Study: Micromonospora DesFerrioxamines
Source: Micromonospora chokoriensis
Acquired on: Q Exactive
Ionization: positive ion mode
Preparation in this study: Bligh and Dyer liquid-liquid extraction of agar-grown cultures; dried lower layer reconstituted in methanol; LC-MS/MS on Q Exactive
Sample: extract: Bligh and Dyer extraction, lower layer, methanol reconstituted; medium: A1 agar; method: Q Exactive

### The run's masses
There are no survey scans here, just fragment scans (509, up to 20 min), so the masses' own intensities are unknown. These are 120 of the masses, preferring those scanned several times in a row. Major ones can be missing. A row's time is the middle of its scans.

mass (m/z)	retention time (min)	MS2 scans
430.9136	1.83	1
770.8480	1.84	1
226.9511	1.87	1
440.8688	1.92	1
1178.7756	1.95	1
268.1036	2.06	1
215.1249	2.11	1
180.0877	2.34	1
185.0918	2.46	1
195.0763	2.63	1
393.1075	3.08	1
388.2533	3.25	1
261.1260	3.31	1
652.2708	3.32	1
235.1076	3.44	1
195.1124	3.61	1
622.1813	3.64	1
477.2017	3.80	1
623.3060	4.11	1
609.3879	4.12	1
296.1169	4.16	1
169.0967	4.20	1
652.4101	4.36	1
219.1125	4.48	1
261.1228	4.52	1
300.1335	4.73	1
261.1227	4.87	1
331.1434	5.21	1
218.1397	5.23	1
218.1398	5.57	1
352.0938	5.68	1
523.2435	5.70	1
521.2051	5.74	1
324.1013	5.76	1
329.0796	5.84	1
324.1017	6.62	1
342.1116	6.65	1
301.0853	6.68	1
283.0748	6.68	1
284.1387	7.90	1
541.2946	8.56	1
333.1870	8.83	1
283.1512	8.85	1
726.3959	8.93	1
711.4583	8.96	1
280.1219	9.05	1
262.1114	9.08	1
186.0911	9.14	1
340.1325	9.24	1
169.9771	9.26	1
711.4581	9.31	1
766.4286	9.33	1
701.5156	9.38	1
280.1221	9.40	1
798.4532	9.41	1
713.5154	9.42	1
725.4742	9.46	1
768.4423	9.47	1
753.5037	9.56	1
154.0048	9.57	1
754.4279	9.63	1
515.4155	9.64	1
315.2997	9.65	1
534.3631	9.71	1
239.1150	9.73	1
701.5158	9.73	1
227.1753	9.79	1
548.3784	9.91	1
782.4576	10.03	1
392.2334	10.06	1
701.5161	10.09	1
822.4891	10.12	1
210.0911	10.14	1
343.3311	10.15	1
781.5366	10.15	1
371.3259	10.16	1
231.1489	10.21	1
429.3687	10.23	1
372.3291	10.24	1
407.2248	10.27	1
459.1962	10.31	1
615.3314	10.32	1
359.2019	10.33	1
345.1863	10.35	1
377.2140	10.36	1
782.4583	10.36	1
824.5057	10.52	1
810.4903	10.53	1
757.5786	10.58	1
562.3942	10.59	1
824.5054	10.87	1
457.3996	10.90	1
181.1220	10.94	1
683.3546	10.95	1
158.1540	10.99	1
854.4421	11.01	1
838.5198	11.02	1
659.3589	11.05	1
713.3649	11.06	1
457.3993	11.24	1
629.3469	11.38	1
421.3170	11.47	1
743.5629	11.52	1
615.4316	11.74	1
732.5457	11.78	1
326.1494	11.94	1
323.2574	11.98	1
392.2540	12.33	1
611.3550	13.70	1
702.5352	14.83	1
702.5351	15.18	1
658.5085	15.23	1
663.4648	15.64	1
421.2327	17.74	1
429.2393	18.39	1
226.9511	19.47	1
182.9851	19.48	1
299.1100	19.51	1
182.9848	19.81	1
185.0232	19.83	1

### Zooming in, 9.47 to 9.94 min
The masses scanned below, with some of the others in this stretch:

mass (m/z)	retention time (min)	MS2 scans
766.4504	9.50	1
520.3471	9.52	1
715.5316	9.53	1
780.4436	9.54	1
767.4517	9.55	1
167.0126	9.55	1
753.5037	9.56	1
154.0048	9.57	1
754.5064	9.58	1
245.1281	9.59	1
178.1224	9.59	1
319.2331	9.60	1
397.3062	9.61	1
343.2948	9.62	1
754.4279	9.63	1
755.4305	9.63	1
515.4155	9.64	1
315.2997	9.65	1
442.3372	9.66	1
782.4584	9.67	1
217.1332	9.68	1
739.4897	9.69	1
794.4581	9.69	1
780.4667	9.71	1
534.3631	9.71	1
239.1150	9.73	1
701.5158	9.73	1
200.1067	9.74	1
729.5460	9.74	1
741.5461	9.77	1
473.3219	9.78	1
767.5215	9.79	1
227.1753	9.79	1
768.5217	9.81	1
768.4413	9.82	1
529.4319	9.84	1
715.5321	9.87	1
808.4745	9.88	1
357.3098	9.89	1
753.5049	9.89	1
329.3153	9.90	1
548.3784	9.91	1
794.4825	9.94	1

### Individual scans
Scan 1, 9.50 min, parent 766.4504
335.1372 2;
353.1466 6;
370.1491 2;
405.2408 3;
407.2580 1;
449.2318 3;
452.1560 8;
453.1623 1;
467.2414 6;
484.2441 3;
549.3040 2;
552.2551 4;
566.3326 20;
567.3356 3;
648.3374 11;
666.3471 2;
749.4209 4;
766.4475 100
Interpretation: No annotation.

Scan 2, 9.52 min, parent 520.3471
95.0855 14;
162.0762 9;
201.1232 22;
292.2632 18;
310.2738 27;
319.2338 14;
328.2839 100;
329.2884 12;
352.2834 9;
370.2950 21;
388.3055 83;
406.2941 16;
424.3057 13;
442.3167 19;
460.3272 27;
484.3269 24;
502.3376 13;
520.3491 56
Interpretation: Tentative composition C26H50NO9+.
Peaks: 520.3491 = C26H50NO9+ (precursor); 502.3376 = C26H48NO8+ loss of H2O; 484.3269 = C26H46NO7+ loss of 2 H2O; 460.3272 = C24H46NO7+ loss of C2H4O2; 442.3167 = C24H44NO6+ loss of C2H6O3; 424.3057 = C24H42NO5+; 406.2941 = C24H40NO4+; 388.3055 = C21H42NO5+; 370.2950 = C21H40NO4+; 352.2834 = C21H38NO3+; 328.2839 = C19H38NO3+; 310.2738 = C19H36NO2+; 292.2632 = C19H34NO+; 162.0762 = C6H12NO4+; 95.0855 = C7H11+

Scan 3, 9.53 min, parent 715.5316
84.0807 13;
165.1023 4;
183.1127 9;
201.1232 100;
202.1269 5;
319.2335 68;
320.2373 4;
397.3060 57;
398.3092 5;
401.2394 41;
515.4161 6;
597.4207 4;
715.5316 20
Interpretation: Tentatively CCCCCCCCCCCCC(=O)N(O)CCCCCNC(=O)CCC(=O)N(O)CCCCCNC(=O)CCC(=O)N(O)CCCCCN or a related isomer (C36H70N6O8, [M+H]+).
Candidates for C36H70N6O8 [M+H]+, with the chance of each: CCCCCCCCCCCCC(=O)N(O)CCCCCNC(=O)CCC(=O)N(O)CCCCCNC(=O)CCC(=O)N(O)CCCCCN (0.31); CC(C)CCCCCCCCCC(=O)N(O)CCCCCNC(=O)CCC(=O)N(O)CCCCCNC(=O)CCC(=O)N(O)CCCCCN (0.29); something else (0.40)
Peaks: 715.5316 = C36H71N6O8+ (precursor); 597.4207 = C31H57N4O7+; 515.4161 = C27H55N4O5+; 401.2394 = C18H33N4O6+; 397.3060 = C22H41N2O4+; 319.2335 = C14H31N4O4+; 201.1232 = C9H17N2O3+; 183.1127 = C9H15N2O2+; 165.1023 = C9H13N2O+; 84.0807 = C5H10N+

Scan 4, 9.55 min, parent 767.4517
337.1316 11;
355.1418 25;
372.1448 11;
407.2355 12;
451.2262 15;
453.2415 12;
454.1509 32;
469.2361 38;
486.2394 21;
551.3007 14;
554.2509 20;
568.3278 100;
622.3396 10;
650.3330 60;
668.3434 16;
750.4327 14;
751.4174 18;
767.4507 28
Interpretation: Unknown.

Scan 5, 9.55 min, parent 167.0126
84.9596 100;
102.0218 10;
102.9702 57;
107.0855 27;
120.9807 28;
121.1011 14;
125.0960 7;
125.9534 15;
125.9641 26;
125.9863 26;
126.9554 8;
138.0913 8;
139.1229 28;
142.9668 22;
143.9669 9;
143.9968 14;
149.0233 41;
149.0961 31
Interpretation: Not annotated.

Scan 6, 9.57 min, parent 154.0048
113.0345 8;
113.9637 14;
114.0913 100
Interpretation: Unassigned.

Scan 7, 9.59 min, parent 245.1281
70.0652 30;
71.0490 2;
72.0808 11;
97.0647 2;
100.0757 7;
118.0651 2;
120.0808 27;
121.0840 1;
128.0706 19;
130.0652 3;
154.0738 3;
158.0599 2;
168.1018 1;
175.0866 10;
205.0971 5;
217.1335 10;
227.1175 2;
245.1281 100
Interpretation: Ion formula C14H17N2O2+; adduct and structure open.
Peaks: 245.1281 = C14H17N2O2+ (precursor); 227.1175 = C14H15N2O+ loss of H2O; 217.1335 = C13H17N2O+ loss of CO; 205.0971 = C11H13N2O2+ loss of C3H4; 175.0866 = C10H11N2O+ loss of C4H6O; 168.1018 = C9H14NO2+ loss of C5H3N; 158.0599 = C10H8NO+ loss of C4H9NO; 154.0738 = C7H10N2O2+•; 130.0652 = C9H8N+; 128.0706 = C6H10NO2+; 120.0808 = C8H10N+; 118.0651 = C8H8N+; 100.0757 = C5H10NO+; 97.0647 = C6H9O+; 72.0808 = C4H10N+; 71.0490 = C4H7O+; 70.0652 = C4H8N+

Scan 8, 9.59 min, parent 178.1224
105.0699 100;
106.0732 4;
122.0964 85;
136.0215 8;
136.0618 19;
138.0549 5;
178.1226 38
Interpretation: Low-mass fragments fit 122.0964 C8H12N+, 105.0699 C8H9+. Formula candidates: C11H16NO+ 0.48.

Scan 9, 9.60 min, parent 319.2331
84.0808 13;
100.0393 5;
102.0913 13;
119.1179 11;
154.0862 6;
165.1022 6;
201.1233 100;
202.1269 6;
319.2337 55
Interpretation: C14H31N4O4+; most likely C14H30N4O4 as [M+H]+. No structure assigned.
Candidates for C14H30N4O4 [M+H]+, with the chance of each: NCCCCCN(O)C(=O)CCC(=O)NCCCCCNO (in silico) (0.17); NCCCCCN(O)C(=O)CCC(=O)N(O)CCCCCN (in silico) (0.04); something else (0.79)
Peaks: 319.2337 = C14H31N4O4+ (precursor); 201.1233 = C9H17N2O3+; 165.1022 = C9H13N2O+; 154.0862 = C8H12NO2+; 119.1179 = C5H15N2O+; 102.0913 = C5H12NO+; 100.0393 = C4H6NO2+; 84.0808 = C5H10N+

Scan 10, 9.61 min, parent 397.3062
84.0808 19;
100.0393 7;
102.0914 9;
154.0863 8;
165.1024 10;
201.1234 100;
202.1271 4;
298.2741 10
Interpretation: Tentative composition C22H41N2O4+.
Peaks: 298.2741 = C18H36NO2+ loss of C4H5NO2; 201.1234 = C9H17N2O3+; 165.1024 = C9H13N2O+; 154.0863 = C8H12NO2+; 102.0914 = C5H12NO+; 100.0393 = C4H6NO2+; 84.0808 = C5H10N+

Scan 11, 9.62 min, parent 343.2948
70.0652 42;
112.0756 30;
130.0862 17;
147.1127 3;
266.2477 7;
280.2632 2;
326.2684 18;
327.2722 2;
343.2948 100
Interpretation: Ion formula C19H39N2O3+; adduct and structure open.
Peaks: 343.2948 = C19H39N2O3+ (precursor); 326.2684 = C19H36NO3+ loss of NH3; 280.2632 = C18H34NO+ loss of CH5NO2; 266.2477 = C17H32NO+ loss of C2H7NO2; 147.1127 = C6H15N2O2+; 130.0862 = C6H12NO2+; 112.0756 = C6H10NO+; 70.0652 = C4H8N+

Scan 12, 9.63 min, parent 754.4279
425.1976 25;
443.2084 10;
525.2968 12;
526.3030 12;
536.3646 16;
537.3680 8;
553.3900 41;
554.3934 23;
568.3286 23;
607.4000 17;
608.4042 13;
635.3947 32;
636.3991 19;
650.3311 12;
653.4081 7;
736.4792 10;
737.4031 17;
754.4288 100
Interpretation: Losses from the precursor: NH3 to 737.4031. Formula candidates: C42H64N3O5S2+ 0.09.

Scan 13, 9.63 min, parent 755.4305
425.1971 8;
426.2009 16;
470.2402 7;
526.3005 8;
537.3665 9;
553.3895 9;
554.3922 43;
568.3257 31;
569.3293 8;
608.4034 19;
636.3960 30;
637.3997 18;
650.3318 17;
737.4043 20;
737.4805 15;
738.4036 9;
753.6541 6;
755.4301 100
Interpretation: Losses from the precursor: NH3 to 738.4036.

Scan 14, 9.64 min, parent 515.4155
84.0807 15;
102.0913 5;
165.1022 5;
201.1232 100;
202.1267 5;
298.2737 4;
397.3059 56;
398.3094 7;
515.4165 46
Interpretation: Formula candidates: C27H55N4O5+ 0.79. Top candidate: [M+H]+ of C27H54N4O5. Under C27H55N4O5+: fragments: 397.3059 C22H41N2O4+, 298.2737 C18H36NO2+, 201.1232 C9H17N2O3+, 165.1022 C9H13N2O+, 102.0913 C5H12NO+, 84.0807 C5H10N+.

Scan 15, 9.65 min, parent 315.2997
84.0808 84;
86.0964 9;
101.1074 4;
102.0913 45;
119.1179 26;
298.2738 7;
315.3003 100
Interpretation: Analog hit: Lys-C13:0 | CCCCCCCCCCCCC(=O)NC(CCCCN)C(=O)O | [M+H]+ | delta -27.9949 | -CO. Likely C18H38N2O2, observed as [M+H]+. Treat the relationship as a lead only.
Peaks: 315.3003 = C18H39N2O2+ (precursor); 119.1179 = C5H15N2O+; 102.0913 = C5H12NO+; 101.1074 = C5H13N2+; 84.0808 = C5H10N+

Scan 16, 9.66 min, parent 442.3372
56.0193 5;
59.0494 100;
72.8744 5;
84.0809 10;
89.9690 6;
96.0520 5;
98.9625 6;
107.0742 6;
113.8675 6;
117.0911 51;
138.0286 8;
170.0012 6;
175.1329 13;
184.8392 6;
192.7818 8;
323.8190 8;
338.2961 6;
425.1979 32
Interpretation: Likely PPG (7), CC(O)COC(C)COC(C)COC(C)COC(C)COC(C)COC(C)CO or a close isomer (C21H44O8, [M+NH4]+).
Candidates for C21H44O8 [M+NH4]+, with the chance of each: PPG (7), CC(O)COC(C)COC(C)COC(C)COC(C)COC(C)COC(C)CO (0.44); OCCCOCCCOCCCOCCCOCCCOCCCOCCCO (0.04); something else (0.52)
Peaks: 175.1329 = C9H19O3+; 117.0911 = C6H13O2+; 59.0494 = C3H7O+

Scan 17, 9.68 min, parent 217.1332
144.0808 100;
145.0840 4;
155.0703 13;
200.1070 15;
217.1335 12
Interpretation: Tentatively C3:0 Tryptamine, CCC(=O)NCCc1c[nH]c2ccccc12 or a related isomer (C13H16N2O, [M+H]+).
Candidates for C13H16N2O [M+H]+, with the chance of each: C3:0 Tryptamine, CCC(=O)NCCc1c[nH]c2ccccc12 (0.28); something else (0.72)
Peaks: 217.1335 = C13H17N2O+ (precursor); 200.1070 = C13H14NO+ loss of NH3; 144.0808 = C10H10N+ loss of C3H7NO

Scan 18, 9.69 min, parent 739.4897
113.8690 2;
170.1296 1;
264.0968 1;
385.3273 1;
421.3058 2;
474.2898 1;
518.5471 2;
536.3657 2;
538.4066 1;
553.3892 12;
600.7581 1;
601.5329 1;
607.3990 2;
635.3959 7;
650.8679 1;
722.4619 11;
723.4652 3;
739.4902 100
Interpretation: Not annotated.

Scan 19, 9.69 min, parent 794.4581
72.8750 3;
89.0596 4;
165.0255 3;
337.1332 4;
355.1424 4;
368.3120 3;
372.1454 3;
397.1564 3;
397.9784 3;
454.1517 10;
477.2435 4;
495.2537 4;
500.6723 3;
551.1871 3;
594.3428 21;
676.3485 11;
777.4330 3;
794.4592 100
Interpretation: Losses from the precursor: NH3 to 777.4330. Low-mass fragments fit 89.0596 C4H9O2+. Possible markers: 89.0596 (polyethylene glycol unit).

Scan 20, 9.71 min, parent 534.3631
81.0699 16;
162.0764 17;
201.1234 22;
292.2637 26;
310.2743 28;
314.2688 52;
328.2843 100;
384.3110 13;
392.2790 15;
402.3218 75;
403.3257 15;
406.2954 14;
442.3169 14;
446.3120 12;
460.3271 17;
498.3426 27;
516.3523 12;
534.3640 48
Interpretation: Tentative composition C27H52NO9+.
Peaks: 534.3640 = C27H52NO9+ (precursor); 516.3523 = C27H50NO8+ loss of H2O; 498.3426 = C27H48NO7+ loss of 2 H2O; 460.3271 = C24H46NO7+ loss of C3H6O2; 446.3120 = C23H44NO7+ loss of C4H8O2; 442.3169 = C24H44NO6+ loss of C3H8O3; 406.2954 = C24H40NO4+; 402.3218 = C22H44NO5+; 384.3110 = C22H42NO4+; 328.2843 = C19H38NO3+; 314.2688 = C18H36NO3+; 310.2743 = C19H36NO2+; 292.2637 = C19H34NO+; 162.0764 = C6H12NO4+; 81.0699 = C6H9+

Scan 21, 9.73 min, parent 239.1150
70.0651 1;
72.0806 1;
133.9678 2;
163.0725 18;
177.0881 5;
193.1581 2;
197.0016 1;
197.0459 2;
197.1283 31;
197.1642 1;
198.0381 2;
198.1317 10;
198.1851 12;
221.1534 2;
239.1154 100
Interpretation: Comes out with scan 17, and together they fit one molecule, C13H16N2O, as [M+H]+ there and [M+Na]+ here. So this ion is probably C13H16N2NaO+.

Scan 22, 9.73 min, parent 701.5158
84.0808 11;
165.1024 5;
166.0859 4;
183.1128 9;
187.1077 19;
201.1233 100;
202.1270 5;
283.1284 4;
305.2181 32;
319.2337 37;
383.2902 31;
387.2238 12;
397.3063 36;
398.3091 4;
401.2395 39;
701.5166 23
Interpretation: C35H69N6O8+; most likely C35H68N6O8 as [M+H]+. No structure assigned.
Candidates for C35H68N6O8 [M+H]+, with the chance of each: CC(C)CCCCCCCCC(=O)N(O)CCCCCNC(=O)CCC(=O)N(O)CCCCCNC(=O)CCC(=O)N(O)CCCCCN (in silico) (0.12); CCCCCCCCCCCC(=O)N(O)CCCCCNC(=O)CCC(=O)N(O)CCCCCNC(=O)CCC(=O)N(O)CCCCCN (in silico) (0.07); something else (0.81)
Peaks: 701.5166 = C35H69N6O8+ (precursor); 401.2395 = C18H33N4O6+; 397.3063 = C22H41N2O4+; 387.2238 = C17H31N4O6+; 383.2902 = C21H39N2O4+; 319.2337 = C14H31N4O4+; 305.2181 = C13H29N4O4+; 283.1284 = C13H19N2O5+; 201.1233 = C9H17N2O3+; 187.1077 = C8H15N2O3+; 183.1128 = C9H15N2O2+; 166.0859 = C9H12NO2+; 165.1024 = C9H13N2O+; 84.0808 = C5H10N+

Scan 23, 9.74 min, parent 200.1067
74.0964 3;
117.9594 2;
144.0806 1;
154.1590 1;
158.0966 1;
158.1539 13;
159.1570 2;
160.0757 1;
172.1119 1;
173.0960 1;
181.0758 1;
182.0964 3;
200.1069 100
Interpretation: Appears at about the same time as scan 17, and together they fit one molecule, C13H16N2O, as [M+H]+ there and [M+H-NH3]+ here. That would make the ion C13H14NO+.

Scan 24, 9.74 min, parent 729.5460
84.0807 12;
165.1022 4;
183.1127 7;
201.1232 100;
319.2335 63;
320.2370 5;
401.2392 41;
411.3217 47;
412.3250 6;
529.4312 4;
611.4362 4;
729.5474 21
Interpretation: Level 2: C37H72N6O8 | [M+H]+ | CCCCCCCCCCCCCC(=O)N(O)CCCCCNC(=O)CCC(=O)N(O)CCCCCNC(=O)CCC(=O)N(O)CCCCCN The spectrum does not place double bonds or branches.
Peaks: 729.5474 = C37H73N6O8+ (precursor); 611.4362 = C32H59N4O7+; 411.3217 = C23H43N2O4+; 401.2392 = C18H33N4O6+; 201.1232 = C9H17N2O3+; 183.1127 = C9H15N2O2+; 165.1022 = C9H13N2O+

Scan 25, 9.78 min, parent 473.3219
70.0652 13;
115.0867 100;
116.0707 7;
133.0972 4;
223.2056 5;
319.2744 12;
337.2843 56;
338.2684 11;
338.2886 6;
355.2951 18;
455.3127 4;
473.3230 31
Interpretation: Formula candidates: C24H45N2O7+ 0.85. Top candidate: [M+H]+ of C24H44N2O7. Under C24H45N2O7+: fragments: 455.3127 C24H43N2O6+, 355.2951 C20H39N2O3+, 338.2684 C20H36NO3+, 337.2843 C20H37N2O2+, 319.2744 C20H35N2O+, 223.2056 C15H27O+, 133.0972 C5H13N2O2+, 116.0707 C5H10NO2+, 115.0867 C5H11N2O+, 70.0652 C4H8N+.

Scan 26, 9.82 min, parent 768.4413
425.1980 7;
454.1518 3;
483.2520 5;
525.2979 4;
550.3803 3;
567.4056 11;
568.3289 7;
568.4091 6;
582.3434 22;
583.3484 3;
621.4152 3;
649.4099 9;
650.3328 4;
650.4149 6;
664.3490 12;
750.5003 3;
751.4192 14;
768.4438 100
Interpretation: No annotation.

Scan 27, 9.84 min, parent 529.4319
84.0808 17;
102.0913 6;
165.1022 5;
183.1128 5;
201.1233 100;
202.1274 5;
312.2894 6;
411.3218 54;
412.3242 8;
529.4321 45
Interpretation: Low-mass fragments fit 165.1022 C9H13N2O+, 102.0913 C5H12NO+, 84.0808 C5H10N+. Possible markers: 84.0808 (lysine or pipecolate immonium). Formula candidates: C28H57N4O5+ 0.26.

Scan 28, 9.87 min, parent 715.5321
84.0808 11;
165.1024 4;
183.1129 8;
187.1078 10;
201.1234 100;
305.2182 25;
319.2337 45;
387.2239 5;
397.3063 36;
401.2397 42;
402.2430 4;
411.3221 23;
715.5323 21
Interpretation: Tentatively CCCCCCCCCCCCC(=O)N(O)CCCCCNC(=O)CCC(=O)N(O)CCCCCNC(=O)CCC(=O)N(O)CCCCCN or a related isomer (C36H70N6O8, [M+H]+).
Candidates for C36H70N6O8 [M+H]+, with the chance of each: CCCCCCCCCCCCC(=O)N(O)CCCCCNC(=O)CCC(=O)N(O)CCCCCNC(=O)CCC(=O)N(O)CCCCCN (0.31); CC(C)CCCCCCCCCC(=O)N(O)CCCCCNC(=O)CCC(=O)N(O)CCCCCNC(=O)CCC(=O)N(O)CCCCCN (0.29); something else (0.40)
Peaks: 715.5323 = C36H71N6O8+ (precursor); 411.3221 = C23H43N2O4+; 401.2397 = C18H33N4O6+; 397.3063 = C22H41N2O4+; 387.2239 = C17H31N4O6+; 319.2337 = C14H31N4O4+; 305.2182 = C13H29N4O4+; 201.1234 = C9H17N2O3+; 187.1078 = C8H15N2O3+; 183.1129 = C9H15N2O2+; 165.1024 = C9H13N2O+; 84.0808 = C5H10N+

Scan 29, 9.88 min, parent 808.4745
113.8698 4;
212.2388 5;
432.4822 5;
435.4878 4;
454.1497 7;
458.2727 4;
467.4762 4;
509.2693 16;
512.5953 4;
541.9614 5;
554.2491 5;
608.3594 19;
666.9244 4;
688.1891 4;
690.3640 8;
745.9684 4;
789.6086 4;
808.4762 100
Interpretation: No confident match or formula.

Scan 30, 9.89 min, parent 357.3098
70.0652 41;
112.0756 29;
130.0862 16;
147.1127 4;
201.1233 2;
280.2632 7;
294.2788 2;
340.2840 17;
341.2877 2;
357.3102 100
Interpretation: Tentatively 2,5-diaminopentanoic acid pentadecanoic acid, CCCCCCCCCCCCCCC(=O)NC(CCCN)C(=O)O or a related isomer (C20H40N2O3, [M+H]+).
Peaks: 357.3102 = C20H41N2O3+ (precursor); 340.2840 = C20H38NO3+ loss of NH3; 294.2788 = C19H36NO+ loss of CH5NO2; 280.2632 = C18H34NO+ loss of C2H7NO2; 201.1233 = C9H17N2O3+; 147.1127 = C6H15N2O2+; 130.0862 = C6H12NO2+; 112.0756 = C6H10NO+; 70.0652 = C4H8N+

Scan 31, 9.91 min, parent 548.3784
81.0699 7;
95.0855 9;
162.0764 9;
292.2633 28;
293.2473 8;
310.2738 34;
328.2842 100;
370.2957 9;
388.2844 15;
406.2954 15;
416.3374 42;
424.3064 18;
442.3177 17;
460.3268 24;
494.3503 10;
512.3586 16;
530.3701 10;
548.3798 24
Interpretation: C28H54NO9+; most likely C28H53NO9 as [M+H]+. No structure assigned.
Peaks: 548.3798 = C28H54NO9+ (precursor); 530.3701 = C28H52NO8+ loss of H2O; 512.3586 = C28H50NO7+ loss of 2 H2O; 460.3268 = C24H46NO7+ loss of C4H8O2; 442.3177 = C24H44NO6+; 416.3374 = C23H46NO5+; 370.2957 = C21H40NO4+; 328.2842 = C19H38NO3+; 310.2738 = C19H36NO2+; 293.2473 = C19H33O2+; 292.2633 = C19H34NO+; 162.0764 = C6H12NO4+; 95.0855 = C7H11+; 81.0699 = C6H9+

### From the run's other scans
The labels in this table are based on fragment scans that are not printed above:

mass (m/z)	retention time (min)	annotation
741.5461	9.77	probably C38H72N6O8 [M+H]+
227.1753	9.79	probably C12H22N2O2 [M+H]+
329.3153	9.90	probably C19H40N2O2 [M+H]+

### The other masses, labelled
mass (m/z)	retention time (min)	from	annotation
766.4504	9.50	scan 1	unlabelled
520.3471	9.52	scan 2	tentatively C26H50NO9+
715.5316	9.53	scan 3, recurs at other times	tentatively CCCCCCCCCCCCC(=O)N(O)CCCCCNC(=O)CCC(=O)N(O)CCCCCNC(=O)CCC(=O)N(O)CCCCCN or an isomer, C36H70N6O8 [M+H]+ (perhaps background, or a peak's tail)
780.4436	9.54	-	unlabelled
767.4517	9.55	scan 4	unlabelled
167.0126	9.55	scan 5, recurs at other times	unlabelled (perhaps background, or a peak's tail)
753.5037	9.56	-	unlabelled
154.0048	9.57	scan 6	unlabelled
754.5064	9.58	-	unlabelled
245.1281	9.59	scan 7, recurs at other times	C14H17N2O2+ (perhaps background, or a peak's tail)
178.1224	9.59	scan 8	unlabelled
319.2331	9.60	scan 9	probably C14H30N4O4 [M+H]+
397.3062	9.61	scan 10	tentatively C22H41N2O4+
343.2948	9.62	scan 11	C19H39N2O3+
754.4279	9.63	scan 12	unlabelled
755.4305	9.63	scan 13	unlabelled
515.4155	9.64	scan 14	unlabelled
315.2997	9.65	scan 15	probably C18H38N2O2 [M+H]+
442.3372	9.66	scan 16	likely PPG (7) or an isomer, C21H44O8 [M+NH4]+, usually a lab contaminant
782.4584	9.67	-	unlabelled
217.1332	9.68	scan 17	tentatively C3:0 Tryptamine or an isomer, C13H16N2O [M+H]+
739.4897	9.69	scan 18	unlabelled
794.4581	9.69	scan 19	unlabelled
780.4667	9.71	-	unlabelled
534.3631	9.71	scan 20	tentatively C27H52NO9+
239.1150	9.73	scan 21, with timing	probably [M+Na]+ of the molecule that gives 217.1332 (tentatively C3:0 Tryptamine or an isomer)
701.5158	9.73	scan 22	probably C35H68N6O8 [M+H]+
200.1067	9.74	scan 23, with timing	probably [M+H-NH3]+ of the molecule that gives 217.1332 (tentatively C3:0 Tryptamine or an isomer)
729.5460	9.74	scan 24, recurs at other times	putatively CCCCCCCCCCCCCC(=O)N(O)CCCCCNC(=O)CCC(=O)N(O)CCCCCNC(=O)CCC(=O)N(O)CCCCCN or an isomer, C37H72N6O8 [M+H]+ (perhaps background, or a peak's tail)
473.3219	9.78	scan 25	unlabelled
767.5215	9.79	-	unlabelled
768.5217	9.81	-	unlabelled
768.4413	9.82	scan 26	unlabelled
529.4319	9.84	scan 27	unlabelled
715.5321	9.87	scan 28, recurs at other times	tentatively CCCCCCCCCCCCC(=O)N(O)CCCCCNC(=O)CCC(=O)N(O)CCCCCNC(=O)CCC(=O)N(O)CCCCCN or an isomer, C36H70N6O8 [M+H]+ (perhaps background, or a peak's tail)
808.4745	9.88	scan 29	unlabelled
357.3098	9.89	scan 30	tentatively 2,5-diaminopentanoic acid pentadecanoic acid or an isomer, C20H40N2O3 [M+H]+
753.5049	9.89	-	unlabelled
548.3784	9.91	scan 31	probably C28H53NO9 [M+H]+
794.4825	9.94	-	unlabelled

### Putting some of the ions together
- At 9.68 min, 3 masses probably come from one molecule, tentatively C3:0 Tryptamine or an isomer (C13H16N2O): 217.1332 [M+H]+, 239.1150 [M+Na]+ and 200.1067 [M+H-NH3]+.